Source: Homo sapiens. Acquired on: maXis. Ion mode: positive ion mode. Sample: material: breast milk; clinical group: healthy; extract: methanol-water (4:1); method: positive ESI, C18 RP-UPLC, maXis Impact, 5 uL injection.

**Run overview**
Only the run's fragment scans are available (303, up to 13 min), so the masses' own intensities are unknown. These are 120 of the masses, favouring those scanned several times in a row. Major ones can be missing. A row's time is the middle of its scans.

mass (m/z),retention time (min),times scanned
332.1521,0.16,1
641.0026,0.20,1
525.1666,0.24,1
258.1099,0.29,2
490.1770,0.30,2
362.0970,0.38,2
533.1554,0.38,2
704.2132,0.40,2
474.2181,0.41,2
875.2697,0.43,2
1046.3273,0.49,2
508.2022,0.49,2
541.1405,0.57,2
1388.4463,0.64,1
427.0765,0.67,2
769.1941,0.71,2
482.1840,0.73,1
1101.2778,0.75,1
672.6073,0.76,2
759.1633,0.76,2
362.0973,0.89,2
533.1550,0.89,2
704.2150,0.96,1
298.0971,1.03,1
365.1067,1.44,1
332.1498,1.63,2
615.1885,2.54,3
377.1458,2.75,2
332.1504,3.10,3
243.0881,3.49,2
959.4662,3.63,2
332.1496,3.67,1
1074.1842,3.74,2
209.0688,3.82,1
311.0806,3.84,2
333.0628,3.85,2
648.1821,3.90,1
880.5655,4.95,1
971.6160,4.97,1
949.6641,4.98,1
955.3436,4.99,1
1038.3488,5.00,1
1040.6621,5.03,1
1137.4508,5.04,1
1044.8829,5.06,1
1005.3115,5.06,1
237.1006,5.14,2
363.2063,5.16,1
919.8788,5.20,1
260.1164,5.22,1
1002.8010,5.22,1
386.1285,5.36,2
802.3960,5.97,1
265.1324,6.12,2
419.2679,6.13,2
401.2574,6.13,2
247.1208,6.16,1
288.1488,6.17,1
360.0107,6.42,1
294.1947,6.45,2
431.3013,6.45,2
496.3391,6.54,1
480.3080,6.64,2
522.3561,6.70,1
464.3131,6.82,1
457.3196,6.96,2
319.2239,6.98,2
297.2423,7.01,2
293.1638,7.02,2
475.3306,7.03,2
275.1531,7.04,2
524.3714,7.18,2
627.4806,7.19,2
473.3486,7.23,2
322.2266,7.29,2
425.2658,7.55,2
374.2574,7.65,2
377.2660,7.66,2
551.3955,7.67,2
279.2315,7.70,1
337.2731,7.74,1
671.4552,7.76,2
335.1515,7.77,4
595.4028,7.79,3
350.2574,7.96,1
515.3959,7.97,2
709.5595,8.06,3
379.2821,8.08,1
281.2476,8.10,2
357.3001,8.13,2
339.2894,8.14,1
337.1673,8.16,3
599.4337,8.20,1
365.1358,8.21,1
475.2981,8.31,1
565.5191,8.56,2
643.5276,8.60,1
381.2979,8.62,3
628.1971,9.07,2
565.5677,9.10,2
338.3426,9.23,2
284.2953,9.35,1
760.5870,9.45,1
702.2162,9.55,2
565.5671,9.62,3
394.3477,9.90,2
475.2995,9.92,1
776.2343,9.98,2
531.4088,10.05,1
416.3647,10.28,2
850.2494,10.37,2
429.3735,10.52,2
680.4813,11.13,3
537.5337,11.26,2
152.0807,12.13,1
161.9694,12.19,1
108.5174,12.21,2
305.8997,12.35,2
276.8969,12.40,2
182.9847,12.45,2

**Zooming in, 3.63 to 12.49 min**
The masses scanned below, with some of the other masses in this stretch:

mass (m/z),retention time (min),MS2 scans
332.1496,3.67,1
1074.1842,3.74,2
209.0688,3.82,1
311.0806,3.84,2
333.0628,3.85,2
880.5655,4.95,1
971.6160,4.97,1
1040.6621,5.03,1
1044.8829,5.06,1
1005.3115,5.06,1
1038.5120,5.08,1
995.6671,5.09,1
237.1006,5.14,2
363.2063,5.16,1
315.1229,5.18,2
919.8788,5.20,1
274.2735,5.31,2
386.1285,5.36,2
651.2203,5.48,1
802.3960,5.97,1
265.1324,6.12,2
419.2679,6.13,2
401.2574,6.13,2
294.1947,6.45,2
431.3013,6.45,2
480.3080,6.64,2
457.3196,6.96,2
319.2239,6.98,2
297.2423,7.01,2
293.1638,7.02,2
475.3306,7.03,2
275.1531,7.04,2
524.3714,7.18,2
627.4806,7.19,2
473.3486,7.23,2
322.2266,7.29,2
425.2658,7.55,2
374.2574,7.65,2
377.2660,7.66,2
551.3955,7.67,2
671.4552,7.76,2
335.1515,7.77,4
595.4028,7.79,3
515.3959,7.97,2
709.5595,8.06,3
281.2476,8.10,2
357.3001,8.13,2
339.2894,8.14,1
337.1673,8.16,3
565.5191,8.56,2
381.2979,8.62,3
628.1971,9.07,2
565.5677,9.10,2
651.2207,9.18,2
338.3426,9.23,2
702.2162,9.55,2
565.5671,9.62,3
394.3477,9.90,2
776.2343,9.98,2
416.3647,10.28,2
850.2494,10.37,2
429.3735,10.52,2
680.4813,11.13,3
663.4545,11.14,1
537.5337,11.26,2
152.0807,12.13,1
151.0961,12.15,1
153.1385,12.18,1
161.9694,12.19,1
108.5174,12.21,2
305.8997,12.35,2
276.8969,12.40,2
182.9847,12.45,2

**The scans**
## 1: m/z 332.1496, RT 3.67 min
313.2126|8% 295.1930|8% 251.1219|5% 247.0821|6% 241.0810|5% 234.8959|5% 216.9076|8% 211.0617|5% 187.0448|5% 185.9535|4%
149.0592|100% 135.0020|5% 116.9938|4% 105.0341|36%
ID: Ion formula probably C18H22NO5+. (p = 0.89)

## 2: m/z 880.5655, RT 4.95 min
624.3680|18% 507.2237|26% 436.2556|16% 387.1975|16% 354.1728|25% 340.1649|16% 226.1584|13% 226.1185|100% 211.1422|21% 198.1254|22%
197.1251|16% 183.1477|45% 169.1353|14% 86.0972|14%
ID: Not annotated.

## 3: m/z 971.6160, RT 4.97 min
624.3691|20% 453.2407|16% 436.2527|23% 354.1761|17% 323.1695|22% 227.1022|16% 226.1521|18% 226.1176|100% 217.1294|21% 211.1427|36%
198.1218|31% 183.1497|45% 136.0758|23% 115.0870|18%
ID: Small ions: 136.0758 C8H10NO+, 115.0870 C5H11N2O+.

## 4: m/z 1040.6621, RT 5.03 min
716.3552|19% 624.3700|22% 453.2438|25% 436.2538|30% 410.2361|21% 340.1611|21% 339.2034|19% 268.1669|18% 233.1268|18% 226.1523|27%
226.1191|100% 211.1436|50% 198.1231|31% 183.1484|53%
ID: No confident match or formula.

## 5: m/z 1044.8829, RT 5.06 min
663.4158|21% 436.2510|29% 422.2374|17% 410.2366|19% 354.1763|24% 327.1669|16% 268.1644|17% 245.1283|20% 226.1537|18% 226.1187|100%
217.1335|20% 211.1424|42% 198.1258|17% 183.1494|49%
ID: No annotation.

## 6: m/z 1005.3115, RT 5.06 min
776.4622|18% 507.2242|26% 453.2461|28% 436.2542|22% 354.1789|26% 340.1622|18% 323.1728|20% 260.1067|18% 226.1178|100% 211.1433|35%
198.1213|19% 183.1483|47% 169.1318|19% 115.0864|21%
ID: Small ions: 115.0864 C5H11N2O+.

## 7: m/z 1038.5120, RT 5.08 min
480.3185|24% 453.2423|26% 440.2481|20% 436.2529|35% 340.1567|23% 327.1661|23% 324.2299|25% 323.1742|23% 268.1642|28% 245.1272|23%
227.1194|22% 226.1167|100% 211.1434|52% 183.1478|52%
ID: Not annotated.

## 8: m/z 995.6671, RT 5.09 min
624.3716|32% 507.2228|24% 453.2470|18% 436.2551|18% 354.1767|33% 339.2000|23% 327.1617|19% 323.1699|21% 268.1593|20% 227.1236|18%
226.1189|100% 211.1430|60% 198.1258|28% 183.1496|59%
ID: Unassigned.

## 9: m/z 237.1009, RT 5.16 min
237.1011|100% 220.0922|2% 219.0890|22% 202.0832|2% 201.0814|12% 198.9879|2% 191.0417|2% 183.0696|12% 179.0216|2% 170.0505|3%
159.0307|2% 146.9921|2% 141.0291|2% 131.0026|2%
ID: Precursor loses H2O to 219.0890. Ion formula probably C15H13N2O+. This scan alone may not settle the call.

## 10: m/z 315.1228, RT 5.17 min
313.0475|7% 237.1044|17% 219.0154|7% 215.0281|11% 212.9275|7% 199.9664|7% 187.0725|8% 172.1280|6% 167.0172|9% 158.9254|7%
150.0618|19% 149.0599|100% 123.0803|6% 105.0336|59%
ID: Tentatively Diethylene glycol dibenzoate, O=C(OCCOCCOC(=O)c1ccccc1)c1ccccc1 (C18H18O5, [M+H]+). This scan alone may not settle the call. (p = 0.53).
Ranked candidates for C18H18O5 [M+H]+:
Diethylene glycol dibenzoate, O=C(OCCOCCOC(=O)c1ccccc1)c1ccccc1 (0.53)
2-[2-(2-benzoyloxyethoxy)ethyl]benzoic acid, O=C(OCCOCCc1ccccc1C(=O)O)c1ccccc1 (0.04)
not listed (0.43)

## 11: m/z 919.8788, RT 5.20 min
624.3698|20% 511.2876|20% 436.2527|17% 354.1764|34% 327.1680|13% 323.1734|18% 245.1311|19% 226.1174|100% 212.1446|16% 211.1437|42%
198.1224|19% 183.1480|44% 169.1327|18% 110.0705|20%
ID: Small ions: 110.0705 C5H8N3+.

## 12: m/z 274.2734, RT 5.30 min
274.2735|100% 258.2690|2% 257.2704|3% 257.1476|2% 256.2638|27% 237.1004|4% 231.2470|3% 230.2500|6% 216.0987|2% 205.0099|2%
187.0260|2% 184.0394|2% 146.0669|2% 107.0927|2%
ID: Ion formula probably C16H36NO2+. (p = 0.83)

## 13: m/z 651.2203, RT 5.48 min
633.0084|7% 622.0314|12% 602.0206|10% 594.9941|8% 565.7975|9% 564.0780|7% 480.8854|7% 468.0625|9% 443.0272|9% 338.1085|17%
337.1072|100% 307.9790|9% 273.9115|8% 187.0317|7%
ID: Ion formula probably C36H36NaO10+. (p = 0.57)

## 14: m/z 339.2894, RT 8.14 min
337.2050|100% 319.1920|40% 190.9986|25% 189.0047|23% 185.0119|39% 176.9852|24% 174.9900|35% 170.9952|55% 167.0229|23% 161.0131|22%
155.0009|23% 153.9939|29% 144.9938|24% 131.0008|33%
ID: Ion formula C21H39O3+; adduct and structure open. This ion alone may not settle the call. Some main peaks are unassigned, so the spectrum may be mixed.

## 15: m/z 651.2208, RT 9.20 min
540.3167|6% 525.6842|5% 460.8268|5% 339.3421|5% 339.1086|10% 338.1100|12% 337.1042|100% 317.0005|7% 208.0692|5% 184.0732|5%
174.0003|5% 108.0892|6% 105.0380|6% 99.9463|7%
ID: Ion formula probably C36H36NaO10+. (p = 0.83)

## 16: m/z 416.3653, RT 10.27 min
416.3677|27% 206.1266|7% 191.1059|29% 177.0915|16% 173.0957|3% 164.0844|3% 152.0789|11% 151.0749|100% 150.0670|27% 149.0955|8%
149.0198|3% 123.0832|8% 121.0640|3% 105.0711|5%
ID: Ranked ion formulas (unconfirmed): C24H51NO2P+, score 0.16.

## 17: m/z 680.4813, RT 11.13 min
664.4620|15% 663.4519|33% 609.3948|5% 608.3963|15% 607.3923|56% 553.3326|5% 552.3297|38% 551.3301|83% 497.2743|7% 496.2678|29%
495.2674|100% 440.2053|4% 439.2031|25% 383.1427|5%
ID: Precursor loses NH3 to 663.4519. Likely Tris(2,4-di-tert-butylphenyl)phosphate, CC(C)(C)c1ccc(OP(=O)(Oc2ccc(C(C)(C)C)cc2C(C)(C)C)Oc2ccc(C(C)(C)C)cc2C(C)(C)C)c(C(C)(C)C)c1 (C42H63O4P, [M+NH4]+). (p = 0.80). Likely class: Organic phosphoric acids and derivatives.
Ranked candidates for C42H63O4P [M+NH4]+:
Tris(2,4-di-tert-butylphenyl)phosphate, CC(C)(C)c1ccc(OP(=O)(Oc2ccc(C(C)(C)C)cc2C(C)(C)C)Oc2ccc(C(C)(C)C)cc2C(C)(C)C)c(C(C)(C)C)c1 (0.80)
not listed (0.20)

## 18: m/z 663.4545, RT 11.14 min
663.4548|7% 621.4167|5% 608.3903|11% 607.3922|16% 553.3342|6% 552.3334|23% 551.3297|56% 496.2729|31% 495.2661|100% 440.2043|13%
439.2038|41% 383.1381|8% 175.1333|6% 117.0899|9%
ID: Comes out with scan 17, and the two masses fit one molecule, C42H63O4P, as [M+NH4]+ there and [M+H]+ here. C42H63O4P, seen as [M+H]+. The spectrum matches Tris(2,4-di-tert-butylphenyl)phosphate, CC(C)(C)c1ccc(OP(=O)(Oc2ccc(C(C)(C)C)cc2C(C)(C)C)Oc2ccc(C(C)(C)C)cc2C(C)(C)C)c(C(C)(C)C)c1 (MSI level 2).

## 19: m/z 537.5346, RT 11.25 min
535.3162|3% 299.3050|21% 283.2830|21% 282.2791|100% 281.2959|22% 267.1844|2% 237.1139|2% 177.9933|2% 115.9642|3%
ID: [M+H]+ of C34H68N2O2; a weak lead is N-[2-(hexadecanoylamino)ethyl]hexadecanamide, CCCCCCCCCCCCCCCC(=O)NCCNC(=O)CCCCCCCCCCCCCCC or something close to it. (p = 0.67) Likely class: Fatty Acyls.

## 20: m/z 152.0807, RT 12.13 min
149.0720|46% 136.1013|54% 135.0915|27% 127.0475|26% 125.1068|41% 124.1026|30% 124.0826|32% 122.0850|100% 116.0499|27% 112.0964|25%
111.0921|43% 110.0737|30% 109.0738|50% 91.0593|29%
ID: Precursor loses HNCO to 109.0738.

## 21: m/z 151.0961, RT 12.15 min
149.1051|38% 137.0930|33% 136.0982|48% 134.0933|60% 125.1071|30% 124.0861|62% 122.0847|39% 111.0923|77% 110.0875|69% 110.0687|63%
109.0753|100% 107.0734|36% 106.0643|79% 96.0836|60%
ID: Ion formula probably C6H15O4+. This scan alone may not settle the call. Some main peaks are unassigned, so the spectrum may be mixed.

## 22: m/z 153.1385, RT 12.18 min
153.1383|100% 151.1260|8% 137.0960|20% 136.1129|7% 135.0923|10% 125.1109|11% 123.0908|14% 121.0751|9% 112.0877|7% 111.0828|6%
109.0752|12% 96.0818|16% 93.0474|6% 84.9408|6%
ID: Precursor loses NH3 to 136.1129. Ion formula probably C9H17N2+.

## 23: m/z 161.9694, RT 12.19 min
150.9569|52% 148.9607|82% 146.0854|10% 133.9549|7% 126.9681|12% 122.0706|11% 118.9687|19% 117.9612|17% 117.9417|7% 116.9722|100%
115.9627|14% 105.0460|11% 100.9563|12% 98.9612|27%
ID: Reads as inorganic or metal-containing ion. (p = 0.80)

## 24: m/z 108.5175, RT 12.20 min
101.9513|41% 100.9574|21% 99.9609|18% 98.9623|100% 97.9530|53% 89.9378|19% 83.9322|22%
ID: Reads as inorganic or metal-containing ion. (p = 0.80)

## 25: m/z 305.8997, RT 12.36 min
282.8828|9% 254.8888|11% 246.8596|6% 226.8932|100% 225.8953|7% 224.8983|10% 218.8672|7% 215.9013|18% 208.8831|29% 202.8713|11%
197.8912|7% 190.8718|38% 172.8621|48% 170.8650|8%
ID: Reads as inorganic or metal-containing ion. (p = 0.80)

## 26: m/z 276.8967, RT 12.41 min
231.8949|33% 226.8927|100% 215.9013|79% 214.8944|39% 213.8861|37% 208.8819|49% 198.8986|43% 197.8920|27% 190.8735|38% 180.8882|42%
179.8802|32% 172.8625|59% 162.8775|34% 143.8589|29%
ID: Reads as inorganic or metal-containing ion. (p = 0.80)

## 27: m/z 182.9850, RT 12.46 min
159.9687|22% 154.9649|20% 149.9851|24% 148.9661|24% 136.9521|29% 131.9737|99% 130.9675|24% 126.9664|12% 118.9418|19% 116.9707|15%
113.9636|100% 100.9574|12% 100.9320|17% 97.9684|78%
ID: Reads as inorganic or metal-containing ion. (p = 0.80)

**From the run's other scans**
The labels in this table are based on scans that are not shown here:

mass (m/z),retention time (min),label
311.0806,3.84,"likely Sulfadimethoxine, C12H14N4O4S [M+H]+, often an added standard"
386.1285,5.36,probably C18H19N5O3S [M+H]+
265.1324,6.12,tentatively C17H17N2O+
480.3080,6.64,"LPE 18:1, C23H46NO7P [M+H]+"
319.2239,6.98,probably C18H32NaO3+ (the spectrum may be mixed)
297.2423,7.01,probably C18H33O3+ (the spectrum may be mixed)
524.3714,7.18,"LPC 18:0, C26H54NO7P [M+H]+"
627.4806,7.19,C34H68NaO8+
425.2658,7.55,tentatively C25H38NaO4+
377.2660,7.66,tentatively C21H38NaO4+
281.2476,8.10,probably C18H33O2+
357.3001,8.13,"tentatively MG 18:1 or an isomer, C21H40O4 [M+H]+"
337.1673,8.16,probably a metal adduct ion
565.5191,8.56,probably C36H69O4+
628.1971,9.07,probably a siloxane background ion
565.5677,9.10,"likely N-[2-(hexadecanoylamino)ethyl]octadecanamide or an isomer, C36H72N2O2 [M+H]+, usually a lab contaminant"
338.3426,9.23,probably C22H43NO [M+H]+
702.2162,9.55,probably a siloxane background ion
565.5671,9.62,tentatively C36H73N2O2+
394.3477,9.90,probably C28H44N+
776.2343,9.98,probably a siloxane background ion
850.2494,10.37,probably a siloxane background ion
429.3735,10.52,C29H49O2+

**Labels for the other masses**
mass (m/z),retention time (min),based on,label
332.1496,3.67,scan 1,tentatively C18H22NO5+
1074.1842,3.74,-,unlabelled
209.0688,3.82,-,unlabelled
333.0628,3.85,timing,"probably [M+Na]+ of the molecule that gives 311.0806 (likely Sulfadimethoxine), often an added standard"
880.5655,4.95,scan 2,unlabelled
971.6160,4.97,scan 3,unlabelled
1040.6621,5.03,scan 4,unlabelled
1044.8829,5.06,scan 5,unlabelled
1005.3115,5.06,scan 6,unlabelled
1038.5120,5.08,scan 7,unlabelled
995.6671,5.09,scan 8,unlabelled
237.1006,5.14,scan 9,tentatively C15H13N2O+
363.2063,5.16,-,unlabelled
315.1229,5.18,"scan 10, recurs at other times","tentatively Diethylene glycol dibenzoate, C18H18O5 [M+H]+, usually a lab contaminant (perhaps background, or a peak's tail)"
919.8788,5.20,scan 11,unlabelled
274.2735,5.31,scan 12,tentatively C16H36NO2+
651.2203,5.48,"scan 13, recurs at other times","tentatively C36H36NaO10+ (perhaps background, or a peak's tail)"
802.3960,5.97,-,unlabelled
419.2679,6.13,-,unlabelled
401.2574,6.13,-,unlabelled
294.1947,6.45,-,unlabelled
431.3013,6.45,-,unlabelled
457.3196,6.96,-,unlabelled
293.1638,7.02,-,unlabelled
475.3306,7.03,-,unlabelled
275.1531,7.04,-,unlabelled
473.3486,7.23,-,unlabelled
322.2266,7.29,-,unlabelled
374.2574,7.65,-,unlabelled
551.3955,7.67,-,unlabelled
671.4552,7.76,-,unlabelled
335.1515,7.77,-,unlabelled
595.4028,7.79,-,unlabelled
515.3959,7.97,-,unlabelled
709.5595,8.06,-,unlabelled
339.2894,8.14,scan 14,probably C21H39O3+ (the spectrum may be mixed)
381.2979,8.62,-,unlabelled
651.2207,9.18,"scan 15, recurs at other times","tentatively C36H36NaO10+ (perhaps background, or a peak's tail)"
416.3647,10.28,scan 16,unlabelled
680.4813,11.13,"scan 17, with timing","probably [M+NH4]+ of the molecule that gives 663.4545 (putatively Tris(2,4-di-tert-butylphenyl)phosphate), usually a lab contaminant"
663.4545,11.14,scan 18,"putatively Tris(2,4-di-tert-butylphenyl)phosphate, C42H63O4P [M+H]+, usually a lab contaminant"
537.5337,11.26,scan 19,"tentatively N-[2-(hexadecanoylamino)ethyl]hexadecanamide or an isomer, C34H68N2O2 [M+H]+, usually a lab contaminant"
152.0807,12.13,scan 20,unlabelled
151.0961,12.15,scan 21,tentatively C6H15O4+ (the spectrum may be mixed)
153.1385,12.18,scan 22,tentatively C9H17N2+
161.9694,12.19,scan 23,probably an inorganic or metal-containing ion
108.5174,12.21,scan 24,probably an inorganic or metal-containing ion
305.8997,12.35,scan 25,probably an inorganic or metal-containing ion
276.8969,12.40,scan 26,probably an inorganic or metal-containing ion
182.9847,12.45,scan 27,probably an inorganic or metal-containing ion

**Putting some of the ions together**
- At 3.84 min, 2 masses probably come from one molecule, likely Sulfadimethoxine (C12H14N4O4S), often an added standard: 311.0806 [M+H]+ and 333.0628 [M+Na]+.
- At 11.14 min, 2 masses probably come from one molecule, putatively Tris(2,4-di-tert-butylphenyl)phosphate (C42H63O4P), usually a lab contaminant: 663.4545 [M+H]+ and 680.4813 [M+NH4]+.